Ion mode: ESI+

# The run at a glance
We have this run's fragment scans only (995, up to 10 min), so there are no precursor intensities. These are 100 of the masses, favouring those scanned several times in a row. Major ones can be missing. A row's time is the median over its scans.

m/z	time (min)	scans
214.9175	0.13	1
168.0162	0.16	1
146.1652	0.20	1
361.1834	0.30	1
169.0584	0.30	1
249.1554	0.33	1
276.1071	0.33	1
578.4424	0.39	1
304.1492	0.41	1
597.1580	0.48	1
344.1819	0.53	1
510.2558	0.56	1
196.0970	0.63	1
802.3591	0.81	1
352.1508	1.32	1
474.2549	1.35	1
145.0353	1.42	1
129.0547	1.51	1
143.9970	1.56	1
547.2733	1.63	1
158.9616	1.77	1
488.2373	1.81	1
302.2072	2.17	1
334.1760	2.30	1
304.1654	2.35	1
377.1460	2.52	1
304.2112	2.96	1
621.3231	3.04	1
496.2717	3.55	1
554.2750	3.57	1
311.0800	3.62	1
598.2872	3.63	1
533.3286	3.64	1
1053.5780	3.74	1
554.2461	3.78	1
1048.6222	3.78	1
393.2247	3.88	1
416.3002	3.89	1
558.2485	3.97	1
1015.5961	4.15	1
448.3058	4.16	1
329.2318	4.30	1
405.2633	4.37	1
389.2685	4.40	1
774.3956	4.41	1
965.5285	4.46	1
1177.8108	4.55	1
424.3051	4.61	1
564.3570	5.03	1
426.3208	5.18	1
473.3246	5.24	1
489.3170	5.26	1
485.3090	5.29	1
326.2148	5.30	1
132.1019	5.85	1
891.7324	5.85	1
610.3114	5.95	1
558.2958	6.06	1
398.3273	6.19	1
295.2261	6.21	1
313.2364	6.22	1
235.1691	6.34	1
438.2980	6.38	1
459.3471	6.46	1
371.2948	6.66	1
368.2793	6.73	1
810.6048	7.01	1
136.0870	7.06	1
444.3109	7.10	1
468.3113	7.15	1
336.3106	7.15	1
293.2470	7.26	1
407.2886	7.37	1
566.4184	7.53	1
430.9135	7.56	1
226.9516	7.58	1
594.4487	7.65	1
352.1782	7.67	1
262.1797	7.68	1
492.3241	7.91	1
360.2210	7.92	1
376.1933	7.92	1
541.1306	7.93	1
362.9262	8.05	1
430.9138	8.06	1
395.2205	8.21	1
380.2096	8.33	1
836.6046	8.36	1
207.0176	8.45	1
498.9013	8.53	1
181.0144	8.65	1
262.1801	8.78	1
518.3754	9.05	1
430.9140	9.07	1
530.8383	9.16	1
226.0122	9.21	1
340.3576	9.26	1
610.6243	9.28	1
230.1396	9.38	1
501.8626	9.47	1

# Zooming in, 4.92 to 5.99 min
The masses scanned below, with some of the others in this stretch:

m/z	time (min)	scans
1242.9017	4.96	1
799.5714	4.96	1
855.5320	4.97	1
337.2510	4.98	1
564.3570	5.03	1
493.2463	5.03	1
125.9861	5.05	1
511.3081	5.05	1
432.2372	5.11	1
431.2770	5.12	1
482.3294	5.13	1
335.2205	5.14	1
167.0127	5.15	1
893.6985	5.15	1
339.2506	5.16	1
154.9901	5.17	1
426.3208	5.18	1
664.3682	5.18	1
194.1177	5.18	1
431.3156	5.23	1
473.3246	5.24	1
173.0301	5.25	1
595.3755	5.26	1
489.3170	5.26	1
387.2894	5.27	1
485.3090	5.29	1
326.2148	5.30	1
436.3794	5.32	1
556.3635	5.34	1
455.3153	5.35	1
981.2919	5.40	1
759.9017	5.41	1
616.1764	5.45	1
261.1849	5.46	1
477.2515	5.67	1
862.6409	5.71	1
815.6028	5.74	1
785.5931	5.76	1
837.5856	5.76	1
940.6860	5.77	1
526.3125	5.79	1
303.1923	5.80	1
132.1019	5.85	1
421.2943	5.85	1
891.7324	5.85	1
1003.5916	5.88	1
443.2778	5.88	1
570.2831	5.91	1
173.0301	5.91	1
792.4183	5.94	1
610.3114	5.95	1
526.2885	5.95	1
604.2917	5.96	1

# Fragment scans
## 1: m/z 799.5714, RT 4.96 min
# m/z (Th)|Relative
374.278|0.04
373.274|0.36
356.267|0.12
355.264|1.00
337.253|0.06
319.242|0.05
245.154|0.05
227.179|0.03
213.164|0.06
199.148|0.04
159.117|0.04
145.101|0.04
Best ion formula, uncertain: C48H79O9+. This ion alone may not settle the call. (p = 0.88).
Assigned peaks:
  373.274 = C24H37O3+
  355.264 = C24H35O2+
  337.253 = C24H33O+
  319.242 = C24H31+
  245.154 = C16H21O2+
  213.164 = C16H21+
  159.117 = C12H15+

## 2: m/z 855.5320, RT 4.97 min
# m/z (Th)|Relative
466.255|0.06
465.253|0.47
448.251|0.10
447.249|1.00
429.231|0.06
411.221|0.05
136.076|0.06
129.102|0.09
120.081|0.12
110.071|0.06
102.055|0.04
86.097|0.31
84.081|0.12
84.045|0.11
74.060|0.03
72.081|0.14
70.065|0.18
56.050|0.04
By mass alone: 136.076 C8H10NO+, 120.081 C8H10N+, 86.097 C5H12N+, 84.081 C5H10N+, 84.045 C4H6NO+, 72.081 C4H10N+, 70.065 C4H8N+. Possible markers: 86.097 (leucine or isoleucine immonium), 70.065 (proline immonium).

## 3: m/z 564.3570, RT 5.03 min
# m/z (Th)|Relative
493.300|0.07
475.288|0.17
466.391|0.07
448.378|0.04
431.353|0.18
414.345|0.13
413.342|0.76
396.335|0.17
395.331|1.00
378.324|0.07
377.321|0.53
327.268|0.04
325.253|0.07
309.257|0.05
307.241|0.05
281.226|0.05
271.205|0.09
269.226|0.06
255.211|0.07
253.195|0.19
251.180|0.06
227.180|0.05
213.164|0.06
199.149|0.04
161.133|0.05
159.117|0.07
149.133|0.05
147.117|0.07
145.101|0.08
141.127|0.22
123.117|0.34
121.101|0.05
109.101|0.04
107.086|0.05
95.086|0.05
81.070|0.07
Ion C28H54NO8S+, likely [M+NH4]+ of C28H50O8S; structure open.

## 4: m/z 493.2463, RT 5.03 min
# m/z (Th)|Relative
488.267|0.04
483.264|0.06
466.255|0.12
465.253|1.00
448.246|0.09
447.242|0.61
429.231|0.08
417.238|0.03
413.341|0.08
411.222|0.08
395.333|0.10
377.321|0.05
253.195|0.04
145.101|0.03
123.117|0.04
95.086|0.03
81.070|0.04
Precursor loses CO to 465.253, CH2O2 to 447.242.

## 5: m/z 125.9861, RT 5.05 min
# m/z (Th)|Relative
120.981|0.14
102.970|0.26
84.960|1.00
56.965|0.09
Reads as calcium adduct ion (CaC3H4NO2+). (p = 0.65)

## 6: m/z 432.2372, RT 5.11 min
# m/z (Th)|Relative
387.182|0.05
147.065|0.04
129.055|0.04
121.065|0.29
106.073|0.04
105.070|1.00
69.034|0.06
Best ion formula, uncertain: C24H34NO6+. (p = 0.85).
Assigned peaks:
  387.182 = C22H27O6+
  147.065 = C6H11O4+
  129.055 = C6H9O3+
  121.065 = C8H9O+
  105.070 = C8H9+
  69.034 = C4H5O+

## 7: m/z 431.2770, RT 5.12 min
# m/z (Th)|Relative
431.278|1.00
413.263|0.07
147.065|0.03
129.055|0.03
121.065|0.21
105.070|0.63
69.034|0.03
[M+Na]+ of C24H40O5; a weak lead is cholic acid, CC(CCC(=O)O)C1CCC2C3C(O)CC4CC(O)CCC4(C)C3CC(O)C12C or something close to it. A better scan would help confirm this. (p = 0.52).
Candidates for C24H40O5 [M+Na]+, with the chance of each:
  cholic acid, CC(CCC(=O)O)C1CCC2C3C(O)CC4CC(O)CCC4(C)C3CC(O)C12C: 8%
  Muricholic acid, CC(CCC(=O)O)C1CCC2C3C(O)C(O)C4CC(O)CCC4(C)C3CCC12C: 6%
  6a,12a-Dihydroxylithocholic acid, CC(CCC(=O)O)C1CCC2C3CC(O)C4CC(O)CCC4(C)C3CC(O)C12C: 5%
  3alpha,11beta,12beta-Trihydroxy-5beta-cholan-24-oic Acid, CC(CCC(=O)O)C1CCC2C3CCC4CC(O)CCC4(C)C3C(O)C(O)C12C: 4%
  1,3,12-Trihydroxycholan-24-oic acid, CC(CCC(=O)O)C1CCC2C3CCC4CC(O)CC(O)C4(C)C3CC(O)C12C: 3%
  none of these: 74%
Assigned peaks:
  431.278 = precursor
  147.065 = C6H11O4+
  129.055 = C6H9O3+
  121.065 = C8H9O+
  105.070 = C8H9+
  69.034 = C4H5O+

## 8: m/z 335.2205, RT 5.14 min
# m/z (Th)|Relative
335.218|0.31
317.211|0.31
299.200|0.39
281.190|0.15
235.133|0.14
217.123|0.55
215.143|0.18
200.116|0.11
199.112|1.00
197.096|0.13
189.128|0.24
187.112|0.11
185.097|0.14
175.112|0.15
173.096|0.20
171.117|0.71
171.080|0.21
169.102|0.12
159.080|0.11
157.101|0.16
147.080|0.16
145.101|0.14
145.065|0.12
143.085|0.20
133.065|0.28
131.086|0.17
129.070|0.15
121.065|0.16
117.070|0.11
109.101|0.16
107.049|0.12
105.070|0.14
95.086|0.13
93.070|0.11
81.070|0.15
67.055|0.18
The ion is C20H31O4+. (p = 1.00).
Candidates, with the chance of each:
  delta-12-PGJ2 (LMFA03010020), CCCCCC(O)CC=C1C(=O)C=CC1CC=CCCCC(=O)O as [M+H]+: 35%
  delta-12-Prostaglandin D2, CCCCCC(O)CC=C1C(=O)CC(O)C1CC=CCCCC(=O)O as [M+H-H2O]+: 14%
  none of these: 51%
Assigned peaks:
  317.211 = C20H29O3+
  299.200 = C20H27O2+
  281.190 = C20H25O+
  235.133 = C14H19O3+
  217.123 = C14H17O2+
  215.143 = C15H19O+
  189.128 = C13H17O+
  187.112 = C13H15O+
  175.112 = C12H15O+
  173.096 = C12H13O+
  171.117 = C13H15+
  171.080 = C12H11O+
  169.102 = C13H13+
  159.080 = C11H11O+
  157.101 = C12H13+
  147.080 = C10H11O+
  145.101 = C11H13+
  145.065 = C10H9O+
  143.085 = C11H11+
  133.065 = C9H9O+
  131.086 = C10H11+
  129.070 = C10H9+
  121.065 = C8H9O+
  117.070 = C9H9+
  109.101 = C8H13+
  107.049 = C7H7O+
  105.070 = C8H9+
  95.086 = C7H11+
  93.070 = C7H9+
  81.070 = C6H9+
  67.055 = C5H7+

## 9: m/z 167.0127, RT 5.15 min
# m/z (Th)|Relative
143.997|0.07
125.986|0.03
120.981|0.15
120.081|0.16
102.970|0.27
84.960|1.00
Reads as calcium adduct ion (CaC5H7N2O2+). (p = 0.86)

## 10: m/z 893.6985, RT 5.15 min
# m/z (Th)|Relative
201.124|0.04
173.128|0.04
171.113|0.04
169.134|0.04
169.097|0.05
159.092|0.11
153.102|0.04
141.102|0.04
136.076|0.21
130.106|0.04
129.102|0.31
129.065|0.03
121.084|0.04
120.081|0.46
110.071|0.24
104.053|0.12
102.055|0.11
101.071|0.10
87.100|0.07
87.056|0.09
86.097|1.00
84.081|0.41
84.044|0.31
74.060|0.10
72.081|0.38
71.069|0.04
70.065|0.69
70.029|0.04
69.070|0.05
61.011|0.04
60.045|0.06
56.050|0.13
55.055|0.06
By mass alone: 159.092 C10H11N2+, 136.076 C8H10NO+, 120.081 C8H10N+, 110.071 C5H8N3+, 102.055 C4H8NO2+, 101.071 C4H9N2O+, 87.056 C3H7N2O+, 86.097 C5H12N+, 84.081 C5H10N+, 84.044 C4H6NO+, 74.060 C3H8NO+, 72.081 C4H10N+, 70.065 C4H8N+, 60.045 C2H6NO+, 56.050 C3H6N+, 55.055 C4H7+. Possible markers: 136.076 (tyrosine immonium), 120.081 (phenylalanine immonium), 110.071 (histidine immonium).

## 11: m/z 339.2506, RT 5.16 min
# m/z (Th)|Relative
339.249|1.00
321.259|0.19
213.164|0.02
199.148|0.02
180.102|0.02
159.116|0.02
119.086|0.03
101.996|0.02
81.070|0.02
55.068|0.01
By mass alone: 119.086 C9H11+, 81.070 C6H9+.

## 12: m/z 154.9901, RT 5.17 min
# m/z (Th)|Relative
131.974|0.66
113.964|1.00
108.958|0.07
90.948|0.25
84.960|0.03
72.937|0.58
Reads as inorganic or metal-containing ion. (p = 0.80)

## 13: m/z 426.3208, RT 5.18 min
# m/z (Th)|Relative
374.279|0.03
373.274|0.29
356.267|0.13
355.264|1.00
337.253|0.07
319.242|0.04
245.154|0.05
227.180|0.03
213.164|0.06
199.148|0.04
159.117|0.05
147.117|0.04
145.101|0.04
Comes out with scan 7, and the two masses fit one molecule, C24H40O5, as [M+Na]+ there and [M+NH4]+ here. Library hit: cholic acid; C24H40O5; [M+NH4]+; CC(CCC(=O)O)C1CCC2C3C(O)CC4CC(O)CCC4(C)C3CC(O)C12C.
Assigned peaks:
  373.274 = C24H37O3+
  355.264 = C24H35O2+
  337.253 = C24H33O+
  227.180 = C17H23+
  213.164 = C16H21+
  199.148 = C15H19+
  159.117 = C12H15+
  147.117 = C11H15+
  145.101 = C11H13+

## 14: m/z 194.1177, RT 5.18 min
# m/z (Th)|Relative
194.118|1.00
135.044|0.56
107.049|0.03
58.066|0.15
Tentatively (4-carboxyphenyl)methyl-trimethylazanium, C[N+](C)(C)Cc1ccc(C(=O)O)cc1 (C11H16NO2, [M]+). (p = 0.58).
Candidates for C11H16NO2 [M]+, with the chance of each:
  (4-carboxyphenyl)methyl-trimethylazanium, C[N+](C)(C)Cc1ccc(C(=O)O)cc1: 58%
  (3-carboxyphenyl)methyl-trimethylazanium, C[N+](C)(C)Cc1cccc(C(=O)O)c1: 6%
  none of these: 36%
Assigned peaks:
  194.118 = precursor
  135.044 = C8H7O2+
  107.049 = C7H7O+
  58.066 = C3H8N+

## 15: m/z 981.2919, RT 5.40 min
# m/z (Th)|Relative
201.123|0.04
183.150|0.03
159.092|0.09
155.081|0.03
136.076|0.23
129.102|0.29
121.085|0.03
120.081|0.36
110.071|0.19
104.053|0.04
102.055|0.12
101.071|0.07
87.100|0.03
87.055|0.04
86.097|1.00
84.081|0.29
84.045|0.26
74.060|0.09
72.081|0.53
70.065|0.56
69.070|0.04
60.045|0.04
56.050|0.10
By mass alone: 159.092 C10H11N2+, 136.076 C8H10NO+, 120.081 C8H10N+, 110.071 C5H8N3+, 102.055 C4H8NO2+, 101.071 C4H9N2O+, 86.097 C5H12N+, 84.081 C5H10N+, 84.045 C4H6NO+, 74.060 C3H8NO+, 72.081 C4H10N+, 70.065 C4H8N+, 56.050 C3H6N+. Possible markers: 136.076 (tyrosine immonium), 120.081 (phenylalanine immonium), 110.071 (histidine immonium).

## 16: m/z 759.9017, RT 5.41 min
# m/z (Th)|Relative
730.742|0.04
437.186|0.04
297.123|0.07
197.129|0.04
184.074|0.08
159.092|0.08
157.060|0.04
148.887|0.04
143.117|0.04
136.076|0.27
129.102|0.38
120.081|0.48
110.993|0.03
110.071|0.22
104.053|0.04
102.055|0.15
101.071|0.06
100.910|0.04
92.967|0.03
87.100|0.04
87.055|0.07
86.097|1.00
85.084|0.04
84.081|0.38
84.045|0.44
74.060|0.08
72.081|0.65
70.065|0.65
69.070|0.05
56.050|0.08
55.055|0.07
By mass alone: 159.092 C10H11N2+, 120.081 C8H10N+, 110.071 C5H8N3+, 102.055 C4H8NO2+, 101.071 C4H9N2O+, 87.055 C3H7N2O+, 86.097 C5H12N+, 84.081 C5H10N+, 84.045 C4H6NO+, 74.060 C3H8NO+, 72.081 C4H10N+, 70.065 C4H8N+, 56.050 C3H6N+, 55.055 C4H7+. Possible markers: 120.081 (phenylalanine immonium), 110.071 (histidine immonium), 84.081 (lysine or pipecolate immonium).

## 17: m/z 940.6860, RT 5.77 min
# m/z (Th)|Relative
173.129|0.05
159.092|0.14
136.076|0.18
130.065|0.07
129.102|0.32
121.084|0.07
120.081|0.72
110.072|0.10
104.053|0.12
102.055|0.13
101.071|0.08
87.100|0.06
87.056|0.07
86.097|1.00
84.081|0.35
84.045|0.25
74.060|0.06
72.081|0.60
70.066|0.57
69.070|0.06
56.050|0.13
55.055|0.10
By mass alone: 159.092 C10H11N2+, 136.076 C8H10NO+, 130.065 C9H8N+, 129.102 C6H13N2O+, 120.081 C8H10N+, 102.055 C4H8NO2+, 101.071 C4H9N2O+, 87.056 C3H7N2O+, 86.097 C5H12N+, 84.081 C5H10N+, 84.045 C4H6NO+, 74.060 C3H8NO+, 72.081 C4H10N+, 70.066 C4H8N+, 69.070 C5H9+, 56.050 C3H6N+, 55.055 C4H7+. Possible markers: 136.076 (tyrosine immonium), 120.081 (phenylalanine immonium), 86.097 (leucine or isoleucine immonium).

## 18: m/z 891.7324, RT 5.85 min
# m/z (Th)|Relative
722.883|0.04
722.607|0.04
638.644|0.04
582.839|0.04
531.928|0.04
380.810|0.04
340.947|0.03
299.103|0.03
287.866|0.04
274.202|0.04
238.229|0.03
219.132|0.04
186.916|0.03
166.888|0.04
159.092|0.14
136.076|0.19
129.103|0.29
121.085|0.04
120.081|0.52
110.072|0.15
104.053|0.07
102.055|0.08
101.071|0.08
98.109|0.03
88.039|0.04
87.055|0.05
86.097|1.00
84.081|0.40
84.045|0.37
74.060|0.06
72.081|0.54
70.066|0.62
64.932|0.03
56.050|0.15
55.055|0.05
By mass alone: 159.092 C10H11N2+, 136.076 C8H10NO+, 129.103 C6H13N2O+, 120.081 C8H10N+, 102.055 C4H8NO2+, 101.071 C4H9N2O+, 87.055 C3H7N2O+, 86.097 C5H12N+, 84.081 C5H10N+, 84.045 C4H6NO+, 74.060 C3H8NO+, 72.081 C4H10N+, 70.066 C4H8N+, 56.050 C3H6N+. Possible markers: 136.076 (tyrosine immonium), 120.081 (phenylalanine immonium), 86.097 (leucine or isoleucine immonium).

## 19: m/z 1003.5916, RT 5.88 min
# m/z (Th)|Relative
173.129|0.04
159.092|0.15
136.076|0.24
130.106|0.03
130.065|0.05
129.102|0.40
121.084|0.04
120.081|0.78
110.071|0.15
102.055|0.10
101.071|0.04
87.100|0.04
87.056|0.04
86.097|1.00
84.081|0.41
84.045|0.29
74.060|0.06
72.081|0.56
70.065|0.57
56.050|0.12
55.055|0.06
By mass alone: 159.092 C10H11N2+, 136.076 C8H10NO+, 130.065 C9H8N+, 120.081 C8H10N+, 110.071 C5H8N3+, 102.055 C4H8NO2+, 86.097 C5H12N+, 84.081 C5H10N+, 84.045 C4H6NO+, 74.060 C3H8NO+, 72.081 C4H10N+, 70.065 C4H8N+, 56.050 C3H6N+, 55.055 C4H7+. Possible markers: 136.076 (tyrosine immonium), 120.081 (phenylalanine immonium), 110.071 (histidine immonium).

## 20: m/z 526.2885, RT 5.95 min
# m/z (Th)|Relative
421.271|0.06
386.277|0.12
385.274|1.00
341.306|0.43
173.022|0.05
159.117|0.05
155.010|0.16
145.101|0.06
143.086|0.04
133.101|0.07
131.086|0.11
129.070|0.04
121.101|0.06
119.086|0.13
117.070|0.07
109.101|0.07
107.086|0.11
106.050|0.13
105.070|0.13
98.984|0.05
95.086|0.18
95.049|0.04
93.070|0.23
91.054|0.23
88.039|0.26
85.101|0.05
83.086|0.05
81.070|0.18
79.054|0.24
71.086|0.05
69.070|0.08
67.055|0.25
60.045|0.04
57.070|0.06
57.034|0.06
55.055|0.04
By mass alone: 145.101 C11H13+, 133.101 C10H13+, 131.086 C10H11+, 121.101 C9H13+, 119.086 C9H11+, 117.070 C9H9+, 109.101 C8H13+, 107.086 C8H11+, 106.050 C3H8NO3+, 105.070 C8H9+, 95.086 C7H11+, 93.070 C7H9+, 91.054 C7H7+, 88.039 C3H6NO2+, 81.070 C6H9+, 79.054 C6H7+, 71.086 C5H11+, 69.070 C5H9+, 67.055 C5H7+, 57.070 C4H9+, 57.034 C3H5O+. Possible markers: 91.054 (benzyl or tropylium).

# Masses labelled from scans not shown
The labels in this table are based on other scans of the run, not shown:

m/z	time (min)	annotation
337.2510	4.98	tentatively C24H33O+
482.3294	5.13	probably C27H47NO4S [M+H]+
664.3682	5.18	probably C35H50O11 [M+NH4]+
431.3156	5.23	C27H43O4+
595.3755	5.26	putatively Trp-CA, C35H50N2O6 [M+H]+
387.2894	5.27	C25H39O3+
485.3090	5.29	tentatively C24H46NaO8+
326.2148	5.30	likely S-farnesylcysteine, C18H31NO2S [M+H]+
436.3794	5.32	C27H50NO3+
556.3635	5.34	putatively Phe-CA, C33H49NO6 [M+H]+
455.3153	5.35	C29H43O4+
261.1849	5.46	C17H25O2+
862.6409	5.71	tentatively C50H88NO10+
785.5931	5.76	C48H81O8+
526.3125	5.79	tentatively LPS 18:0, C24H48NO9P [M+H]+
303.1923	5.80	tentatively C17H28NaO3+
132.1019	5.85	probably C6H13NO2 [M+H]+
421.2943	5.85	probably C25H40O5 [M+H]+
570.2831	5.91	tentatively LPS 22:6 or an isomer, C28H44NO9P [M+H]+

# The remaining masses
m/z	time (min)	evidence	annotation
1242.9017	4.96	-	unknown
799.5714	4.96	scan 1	tentatively C48H79O9+
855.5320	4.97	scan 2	unknown
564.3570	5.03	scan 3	probably C28H50O8S [M+NH4]+
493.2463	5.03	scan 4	unknown
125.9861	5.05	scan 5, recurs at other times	probably a calcium adduct ion (perhaps background, or a peak's tail)
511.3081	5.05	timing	probably [M+H-2H2O]+ of the molecule that gives 564.3570 (C28H50O8S)
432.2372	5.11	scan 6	tentatively C24H34NO6+
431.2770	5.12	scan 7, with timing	probably [M+Na]+ of the molecule that gives 426.3208 (putatively cholic acid)
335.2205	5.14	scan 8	C20H31O4+
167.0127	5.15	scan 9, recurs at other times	probably a calcium adduct ion (perhaps background, or a peak's tail)
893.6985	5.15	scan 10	unknown
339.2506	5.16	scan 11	unknown
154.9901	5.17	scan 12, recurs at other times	probably an inorganic or metal-containing ion (perhaps background, or a peak's tail)
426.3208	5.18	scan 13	putatively cholic acid, C24H40O5 [M+NH4]+
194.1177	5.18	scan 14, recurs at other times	tentatively (4-carboxyphenyl)methyl-trimethylazanium, C11H16NO2 [M]+, usually a lab contaminant (perhaps background, or a peak's tail)
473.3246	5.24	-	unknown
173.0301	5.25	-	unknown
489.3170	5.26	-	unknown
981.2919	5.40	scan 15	unknown
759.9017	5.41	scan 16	unknown
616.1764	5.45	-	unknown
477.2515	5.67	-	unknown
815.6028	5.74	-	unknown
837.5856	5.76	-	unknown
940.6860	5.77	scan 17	unknown
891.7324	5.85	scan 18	unknown
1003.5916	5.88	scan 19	unknown
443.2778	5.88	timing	probably [M+Na]+ of the molecule that gives 421.2943 (C25H40O5)
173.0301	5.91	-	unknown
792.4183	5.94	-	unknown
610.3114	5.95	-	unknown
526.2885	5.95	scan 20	unknown
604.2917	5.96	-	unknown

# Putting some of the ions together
- At 5.03 min, 2 masses probably come from one molecule, C28H50O8S: 564.3570 [M+NH4]+ and 511.3081 [M+H-2H2O]+.
- At 5.18 min, 2 masses probably come from one molecule, putatively cholic acid (C24H40O5): 426.3208 [M+NH4]+ and 431.2770 [M+Na]+.
- At 5.85 min, 2 masses probably come from one molecule, C25H40O5: 421.2943 [M+H]+ and 443.2778 [M+Na]+.